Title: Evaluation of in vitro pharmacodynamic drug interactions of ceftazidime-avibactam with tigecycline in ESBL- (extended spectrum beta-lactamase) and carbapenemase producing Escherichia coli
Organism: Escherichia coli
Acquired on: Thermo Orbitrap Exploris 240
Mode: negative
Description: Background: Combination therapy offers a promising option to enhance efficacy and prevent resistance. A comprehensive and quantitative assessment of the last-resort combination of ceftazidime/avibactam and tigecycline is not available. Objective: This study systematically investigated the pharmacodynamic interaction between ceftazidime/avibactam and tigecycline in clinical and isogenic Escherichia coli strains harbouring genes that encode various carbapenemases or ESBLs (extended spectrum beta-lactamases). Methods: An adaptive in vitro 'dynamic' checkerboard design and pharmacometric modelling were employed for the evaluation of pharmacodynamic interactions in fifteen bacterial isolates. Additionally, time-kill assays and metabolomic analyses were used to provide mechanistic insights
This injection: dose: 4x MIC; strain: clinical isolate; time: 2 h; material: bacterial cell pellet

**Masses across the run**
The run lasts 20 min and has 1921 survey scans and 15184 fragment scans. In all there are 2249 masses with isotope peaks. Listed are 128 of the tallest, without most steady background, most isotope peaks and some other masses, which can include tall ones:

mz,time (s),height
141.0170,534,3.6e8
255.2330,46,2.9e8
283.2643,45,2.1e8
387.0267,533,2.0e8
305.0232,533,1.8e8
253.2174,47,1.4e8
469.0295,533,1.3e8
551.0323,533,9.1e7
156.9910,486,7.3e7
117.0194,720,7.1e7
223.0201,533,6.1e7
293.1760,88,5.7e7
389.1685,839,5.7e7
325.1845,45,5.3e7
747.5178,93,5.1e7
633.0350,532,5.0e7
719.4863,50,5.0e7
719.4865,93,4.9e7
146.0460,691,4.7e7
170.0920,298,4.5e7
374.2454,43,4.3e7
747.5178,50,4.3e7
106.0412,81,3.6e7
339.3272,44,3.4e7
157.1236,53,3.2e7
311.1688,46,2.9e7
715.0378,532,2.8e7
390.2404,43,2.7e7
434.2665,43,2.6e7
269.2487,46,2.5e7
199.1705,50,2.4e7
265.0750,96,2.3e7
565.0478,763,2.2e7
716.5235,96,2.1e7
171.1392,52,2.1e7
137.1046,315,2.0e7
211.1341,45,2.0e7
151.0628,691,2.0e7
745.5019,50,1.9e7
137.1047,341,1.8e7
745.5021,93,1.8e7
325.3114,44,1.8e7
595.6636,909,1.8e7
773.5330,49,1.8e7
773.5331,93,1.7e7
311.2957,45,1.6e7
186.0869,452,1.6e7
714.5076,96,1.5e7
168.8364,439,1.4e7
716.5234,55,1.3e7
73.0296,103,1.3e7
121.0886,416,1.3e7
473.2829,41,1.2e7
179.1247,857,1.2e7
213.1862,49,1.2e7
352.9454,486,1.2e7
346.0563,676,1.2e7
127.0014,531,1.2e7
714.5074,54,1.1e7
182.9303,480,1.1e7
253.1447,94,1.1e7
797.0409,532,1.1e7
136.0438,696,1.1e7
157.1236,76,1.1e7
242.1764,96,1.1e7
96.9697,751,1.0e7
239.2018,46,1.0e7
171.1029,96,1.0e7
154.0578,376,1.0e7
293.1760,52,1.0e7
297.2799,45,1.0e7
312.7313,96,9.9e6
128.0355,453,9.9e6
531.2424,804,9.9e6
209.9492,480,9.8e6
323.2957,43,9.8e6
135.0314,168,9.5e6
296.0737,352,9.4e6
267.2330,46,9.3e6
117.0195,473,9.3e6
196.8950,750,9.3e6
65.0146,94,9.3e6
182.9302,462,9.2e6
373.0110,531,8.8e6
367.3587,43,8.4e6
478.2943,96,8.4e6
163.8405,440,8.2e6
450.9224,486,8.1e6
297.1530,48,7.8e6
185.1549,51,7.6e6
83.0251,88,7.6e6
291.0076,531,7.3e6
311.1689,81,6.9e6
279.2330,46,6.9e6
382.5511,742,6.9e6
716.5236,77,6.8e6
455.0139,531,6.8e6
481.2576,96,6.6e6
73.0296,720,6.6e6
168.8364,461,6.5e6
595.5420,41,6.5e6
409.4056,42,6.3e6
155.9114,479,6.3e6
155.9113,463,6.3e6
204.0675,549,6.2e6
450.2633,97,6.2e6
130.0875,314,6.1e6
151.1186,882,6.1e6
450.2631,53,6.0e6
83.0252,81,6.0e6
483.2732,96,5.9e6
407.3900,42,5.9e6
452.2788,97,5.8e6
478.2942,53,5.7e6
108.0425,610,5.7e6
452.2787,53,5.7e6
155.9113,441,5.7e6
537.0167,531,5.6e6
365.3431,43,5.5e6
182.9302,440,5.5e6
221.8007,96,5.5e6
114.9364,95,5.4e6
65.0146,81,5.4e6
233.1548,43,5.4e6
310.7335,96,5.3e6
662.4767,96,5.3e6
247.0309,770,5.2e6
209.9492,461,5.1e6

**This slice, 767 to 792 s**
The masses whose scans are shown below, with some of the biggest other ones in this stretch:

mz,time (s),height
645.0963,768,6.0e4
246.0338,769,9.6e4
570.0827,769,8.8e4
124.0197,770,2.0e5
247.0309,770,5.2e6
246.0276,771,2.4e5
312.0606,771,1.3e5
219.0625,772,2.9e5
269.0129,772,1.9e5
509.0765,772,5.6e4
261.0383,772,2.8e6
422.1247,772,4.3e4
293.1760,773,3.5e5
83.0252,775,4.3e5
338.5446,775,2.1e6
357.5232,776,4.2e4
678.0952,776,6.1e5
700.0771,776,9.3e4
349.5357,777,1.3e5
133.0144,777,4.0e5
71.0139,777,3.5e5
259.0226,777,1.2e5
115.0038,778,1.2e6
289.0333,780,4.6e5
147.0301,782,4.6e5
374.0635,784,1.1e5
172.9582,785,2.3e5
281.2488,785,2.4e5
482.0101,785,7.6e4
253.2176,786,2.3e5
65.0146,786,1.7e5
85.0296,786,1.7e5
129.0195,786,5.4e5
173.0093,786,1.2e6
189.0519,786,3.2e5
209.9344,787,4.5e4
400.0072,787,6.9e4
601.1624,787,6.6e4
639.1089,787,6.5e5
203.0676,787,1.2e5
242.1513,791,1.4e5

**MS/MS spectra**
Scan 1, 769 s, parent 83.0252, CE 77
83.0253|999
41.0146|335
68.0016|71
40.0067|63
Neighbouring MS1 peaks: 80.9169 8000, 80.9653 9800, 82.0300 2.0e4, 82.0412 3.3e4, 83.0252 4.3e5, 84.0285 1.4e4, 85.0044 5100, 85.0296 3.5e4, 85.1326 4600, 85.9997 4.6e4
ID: Likely formula C3H4N2O ([M-H]-, ion C3H3N2O-).
Candidates for C3H4N2O [M-H]-, with the chance of each:
- N-cyanoacetamide, CC(=O)NC#N, p=43%
- other, p=57%

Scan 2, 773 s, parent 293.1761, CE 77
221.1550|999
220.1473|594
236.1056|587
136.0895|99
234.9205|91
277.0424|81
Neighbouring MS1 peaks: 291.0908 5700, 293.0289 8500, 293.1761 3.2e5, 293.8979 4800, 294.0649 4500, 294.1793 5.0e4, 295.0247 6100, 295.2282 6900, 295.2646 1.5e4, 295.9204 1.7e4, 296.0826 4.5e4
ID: The ion is best explained as C17H25O4-.

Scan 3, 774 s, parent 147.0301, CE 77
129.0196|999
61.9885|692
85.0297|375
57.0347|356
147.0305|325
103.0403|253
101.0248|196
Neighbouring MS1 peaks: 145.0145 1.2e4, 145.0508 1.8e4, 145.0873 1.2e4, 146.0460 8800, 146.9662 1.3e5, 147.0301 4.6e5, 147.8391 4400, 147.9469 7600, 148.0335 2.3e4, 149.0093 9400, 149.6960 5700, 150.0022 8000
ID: Assigned ions: 129.0196 C5H5O4-, 85.0297 C4H5O2-, 57.0347 C3H5O-. Putatively 2-Hydroxyglutaric acid (C5H8O5, [M-H]-): O=C(O)CCC(O)C(=O)O. Compound class: Hydroxy acids and derivatives.

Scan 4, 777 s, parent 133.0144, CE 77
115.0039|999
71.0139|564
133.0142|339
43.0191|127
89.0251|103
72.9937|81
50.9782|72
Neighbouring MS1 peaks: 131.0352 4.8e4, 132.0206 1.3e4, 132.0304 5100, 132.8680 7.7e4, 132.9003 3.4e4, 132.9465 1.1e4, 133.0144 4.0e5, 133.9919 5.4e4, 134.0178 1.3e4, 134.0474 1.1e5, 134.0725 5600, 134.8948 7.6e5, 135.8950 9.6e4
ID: Malic acid, C4H6O5, [M-H]-, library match (level 2). SMILES O=C(O)CC(O)C(=O)O Isomers are not excluded. Compound class: Organic acids and derivatives / Hydroxy acids and derivatives.

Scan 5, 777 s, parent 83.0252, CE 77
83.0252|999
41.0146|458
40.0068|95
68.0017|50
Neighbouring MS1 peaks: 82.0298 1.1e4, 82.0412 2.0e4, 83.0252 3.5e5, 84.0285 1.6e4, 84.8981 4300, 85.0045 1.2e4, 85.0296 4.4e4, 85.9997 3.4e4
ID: Likely formula C3H4N2O ([M-H]-, ion C3H3N2O-).
Candidates for C3H4N2O [M-H]-, with the chance of each:
- N-cyanoacetamide, CC(=O)NC#N, p=43%
- other, p=57%

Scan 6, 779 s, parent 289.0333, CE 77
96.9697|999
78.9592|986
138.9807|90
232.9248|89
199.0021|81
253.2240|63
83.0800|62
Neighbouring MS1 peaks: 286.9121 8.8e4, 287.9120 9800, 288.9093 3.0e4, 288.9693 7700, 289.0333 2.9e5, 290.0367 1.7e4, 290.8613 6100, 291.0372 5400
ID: Likely formula C7H15O10P ([M-H]-, ion C7H14O10P-).
Candidates for C7H15O10P [M-H]-, with the chance of each:
- O=C(C(O)C(O)CO)C(O)C(O)COP(=O)(O)O, p=29%
- O=P(O)(O)OCC1(O)OC(CO)C(O)C(O)C1O, p=9%
- glycero-manno-heptose 7-phosphate, O=P(O)(O)OCC(O)C1OC(O)C(O)C(O)C1O, p=6%
- glycero-manno-heptose 1-phosphate, O=P(O)(O)OC1OC(C(O)CO)C(O)C(O)C1O, p=4%
- other, p=52%

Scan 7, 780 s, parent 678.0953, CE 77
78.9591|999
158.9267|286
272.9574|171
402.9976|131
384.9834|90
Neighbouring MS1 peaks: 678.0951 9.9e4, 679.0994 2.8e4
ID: Assigned ions: 272.9574 C5H7O9P2-, 78.9591 O3P-. Likely formula C20H31N3O19P2 ([M-H]-, ion C20H30N3O19P2-). Likely class: Pyrimidine nucleotides.
Candidates for C20H31N3O19P2 [M-H]-, with the chance of each:
- UDP-N-acetylmuramic acid, CC(=O)NC1C(OP(=O)(O)OP(=O)(O)OCC2OC(n3ccc(=O)[nH]c3=O)C(O)C2O)OC(CO)C(O)C1OC(C)C(=O)O, p=46%
- CC(=O)NC1C(OP(=O)(O)OP(=O)(O)OCC2OC(n3ccc(=O)[nH]c3=O)C(O)C2O)OC(CO)C(O)C1OC(=O)CCO, p=8%
- CC(=O)NC1C(O)OC(CO)C(OP(=O)(OCC2OC(n3ccc(=O)[nH]c3=O)C(O)C2O)OP(=O)(O)O)C1OC(C)C(=O)O, p=4%
- CC(=O)NC1C(O)OC(CO)C(O)C1OC(C)C(=O)OCC1OC(n2ccc(=O)[nH]c2=O)C(O)C1OP(=O)(O)OP(=O)(O)O, p=3%
- other, p=39%

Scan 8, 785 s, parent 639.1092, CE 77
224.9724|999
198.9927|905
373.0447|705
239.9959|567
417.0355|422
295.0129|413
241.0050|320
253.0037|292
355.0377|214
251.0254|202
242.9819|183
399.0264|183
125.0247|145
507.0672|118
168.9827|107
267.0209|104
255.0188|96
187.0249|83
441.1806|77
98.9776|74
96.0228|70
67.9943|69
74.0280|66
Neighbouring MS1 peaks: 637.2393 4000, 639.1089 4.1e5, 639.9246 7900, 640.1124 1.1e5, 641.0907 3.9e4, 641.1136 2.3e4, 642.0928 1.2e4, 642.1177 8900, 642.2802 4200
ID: Neutral losses: C5H8O4 to 507.0672. Best ion formula, uncertain: C26H23N8O8S2-. A better scan would help confirm this.

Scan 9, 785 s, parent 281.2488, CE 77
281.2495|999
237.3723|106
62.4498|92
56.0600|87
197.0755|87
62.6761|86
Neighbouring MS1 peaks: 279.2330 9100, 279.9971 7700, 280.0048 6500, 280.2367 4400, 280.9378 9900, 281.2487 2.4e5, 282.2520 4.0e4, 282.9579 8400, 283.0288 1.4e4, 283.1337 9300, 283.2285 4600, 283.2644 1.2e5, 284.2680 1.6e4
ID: The ion is C18H33O2-. A better scan would help confirm this.

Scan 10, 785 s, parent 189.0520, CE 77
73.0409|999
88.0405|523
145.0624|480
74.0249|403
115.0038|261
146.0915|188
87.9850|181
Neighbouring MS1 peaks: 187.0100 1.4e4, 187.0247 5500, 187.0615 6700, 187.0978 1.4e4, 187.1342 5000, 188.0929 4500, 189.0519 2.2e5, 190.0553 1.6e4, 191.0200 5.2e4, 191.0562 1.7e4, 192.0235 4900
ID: Neutral losses: CO2 to 145.0624. Peaks explained: 88.0405 C3H6NO2-, 73.0409 C2H5N2O-. Likely Glycyl-dl-aspartic acid, NCC(=O)NC(CC(=O)O)C(=O)O or a close isomer (C6H10N2O5, [M-H]-). Likely class: Carboxylic acids and derivatives.

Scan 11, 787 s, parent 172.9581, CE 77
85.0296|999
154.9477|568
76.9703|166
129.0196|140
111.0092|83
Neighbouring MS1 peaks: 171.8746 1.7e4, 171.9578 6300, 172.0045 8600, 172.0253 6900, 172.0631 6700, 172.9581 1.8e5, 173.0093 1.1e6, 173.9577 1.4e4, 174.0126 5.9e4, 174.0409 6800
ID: Neutral losses: H2O to 154.9477. Best ion formula, uncertain: C2H5O5S2-. A better scan would help confirm this. Some main peaks are unassigned, so the spectrum may be mixed. The spectrum may be mixed.

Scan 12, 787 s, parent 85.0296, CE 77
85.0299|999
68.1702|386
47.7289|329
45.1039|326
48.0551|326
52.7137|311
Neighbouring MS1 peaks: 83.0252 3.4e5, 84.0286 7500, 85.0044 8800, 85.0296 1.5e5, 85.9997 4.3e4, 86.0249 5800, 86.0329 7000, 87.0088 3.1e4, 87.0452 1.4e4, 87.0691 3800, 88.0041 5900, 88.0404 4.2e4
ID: Best ion formula, uncertain: C4H5O2-. A better scan would help confirm this. Some main peaks are unassigned, so the spectrum may be mixed.

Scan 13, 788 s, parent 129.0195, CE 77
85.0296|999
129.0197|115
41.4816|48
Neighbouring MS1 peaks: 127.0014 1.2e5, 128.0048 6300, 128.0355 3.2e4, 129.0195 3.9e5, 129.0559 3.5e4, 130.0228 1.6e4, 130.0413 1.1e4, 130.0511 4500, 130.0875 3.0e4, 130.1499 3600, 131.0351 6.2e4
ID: Neutral losses: CO2 to 85.0296. Likely formula C5H6O4 ([M-H]-, ion C5H5O4-). A better scan would help confirm this.
Candidates for C5H6O4 [M-H]-, with the chance of each:
- Monomethyl fumarate, COC(=O)C=CC(=O)O, p=27%
- Citraconic acid, CC(=CC(=O)O)C(=O)O, p=8%
- O=C1CCC(C(=O)O)O1, p=3%
- 2-(4-oxooxetan-2-yl)acetic acid, O=C(O)CC1CC(=O)O1, p=3%
- other, p=59%

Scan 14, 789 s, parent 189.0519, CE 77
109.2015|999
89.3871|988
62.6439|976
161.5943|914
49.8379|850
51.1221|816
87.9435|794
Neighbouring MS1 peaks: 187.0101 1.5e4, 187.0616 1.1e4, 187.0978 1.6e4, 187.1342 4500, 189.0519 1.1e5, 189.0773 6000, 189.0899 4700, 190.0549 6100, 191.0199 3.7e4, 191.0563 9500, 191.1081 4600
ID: The ion is C6H9N2O5-. A better scan would help confirm this. Some main peaks are unassigned, so the spectrum may be mixed.

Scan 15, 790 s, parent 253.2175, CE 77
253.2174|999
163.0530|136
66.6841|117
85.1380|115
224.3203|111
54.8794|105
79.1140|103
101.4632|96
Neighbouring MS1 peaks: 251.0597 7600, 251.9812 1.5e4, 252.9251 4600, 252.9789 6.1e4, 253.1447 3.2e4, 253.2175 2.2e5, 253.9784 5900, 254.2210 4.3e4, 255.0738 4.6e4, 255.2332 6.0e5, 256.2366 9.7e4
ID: The ion is C16H29O2-. A better scan would help confirm this.

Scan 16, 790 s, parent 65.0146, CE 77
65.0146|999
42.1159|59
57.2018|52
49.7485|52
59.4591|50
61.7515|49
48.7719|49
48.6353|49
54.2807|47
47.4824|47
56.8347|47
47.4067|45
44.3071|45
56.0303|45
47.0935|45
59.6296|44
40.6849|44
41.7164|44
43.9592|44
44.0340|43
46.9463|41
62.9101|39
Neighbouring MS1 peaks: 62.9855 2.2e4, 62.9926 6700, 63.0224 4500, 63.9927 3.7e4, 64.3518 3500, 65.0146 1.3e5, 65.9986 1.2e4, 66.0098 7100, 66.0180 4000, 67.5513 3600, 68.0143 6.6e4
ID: Likely formula C3H2N2 ([M-H]-, ion C3HN2-).

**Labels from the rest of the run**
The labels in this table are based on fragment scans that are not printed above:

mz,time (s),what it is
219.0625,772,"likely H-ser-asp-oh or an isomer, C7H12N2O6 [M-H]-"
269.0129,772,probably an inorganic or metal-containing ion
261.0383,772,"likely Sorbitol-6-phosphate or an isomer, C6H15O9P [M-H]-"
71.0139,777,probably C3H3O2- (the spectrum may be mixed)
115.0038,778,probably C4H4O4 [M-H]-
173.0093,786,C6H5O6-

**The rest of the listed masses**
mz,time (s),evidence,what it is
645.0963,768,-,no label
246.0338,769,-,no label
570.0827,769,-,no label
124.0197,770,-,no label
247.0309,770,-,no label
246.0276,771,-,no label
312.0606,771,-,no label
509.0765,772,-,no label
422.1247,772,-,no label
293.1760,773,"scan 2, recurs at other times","C17H25O4- (perhaps background, or a peak's tail)"
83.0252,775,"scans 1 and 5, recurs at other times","probably C3H4N2O [M-H]- (perhaps background, or a peak's tail)"
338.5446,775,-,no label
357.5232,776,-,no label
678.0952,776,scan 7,probably C20H31N3O19P2 [M-H]-
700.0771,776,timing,probably [M+Na-2H]- of the molecule that gives 678.0952 (C20H31N3O19P2)
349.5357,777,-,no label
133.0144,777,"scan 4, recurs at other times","putatively Malic acid, C4H6O5 [M-H]- (perhaps background, or a peak's tail)"
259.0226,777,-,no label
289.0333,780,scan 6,probably C7H15O10P [M-H]-
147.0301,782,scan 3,"putatively 2-Hydroxyglutaric acid, C5H8O5 [M-H]-"
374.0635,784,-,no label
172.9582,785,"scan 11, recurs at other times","tentatively C2H5O5S2- (the spectrum may be mixed) (perhaps background, or a peak's tail)"
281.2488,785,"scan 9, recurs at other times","probably C18H33O2- (perhaps background, or a peak's tail)"
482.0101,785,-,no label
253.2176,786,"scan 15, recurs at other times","probably C16H29O2- (perhaps background, or a peak's tail)"
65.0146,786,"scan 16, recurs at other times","probably C3H2N2 [M-H]- (perhaps background, or a peak's tail)"
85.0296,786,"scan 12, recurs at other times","tentatively C4H5O2- (the spectrum may be mixed) (perhaps background, or a peak's tail)"
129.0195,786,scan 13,probably C5H6O4 [M-H]-
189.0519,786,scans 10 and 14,"likely Glycyl-dl-aspartic acid or an isomer, C6H10N2O5 [M-H]-"
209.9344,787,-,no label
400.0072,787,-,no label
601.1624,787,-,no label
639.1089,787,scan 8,tentatively C26H23N8O8S2-
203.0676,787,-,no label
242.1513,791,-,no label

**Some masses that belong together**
- At 776 s, 2 masses probably come from one molecule, C20H31N3O19P2: 678.0952 [M-H]- and 700.0771 [M+Na-2H]-.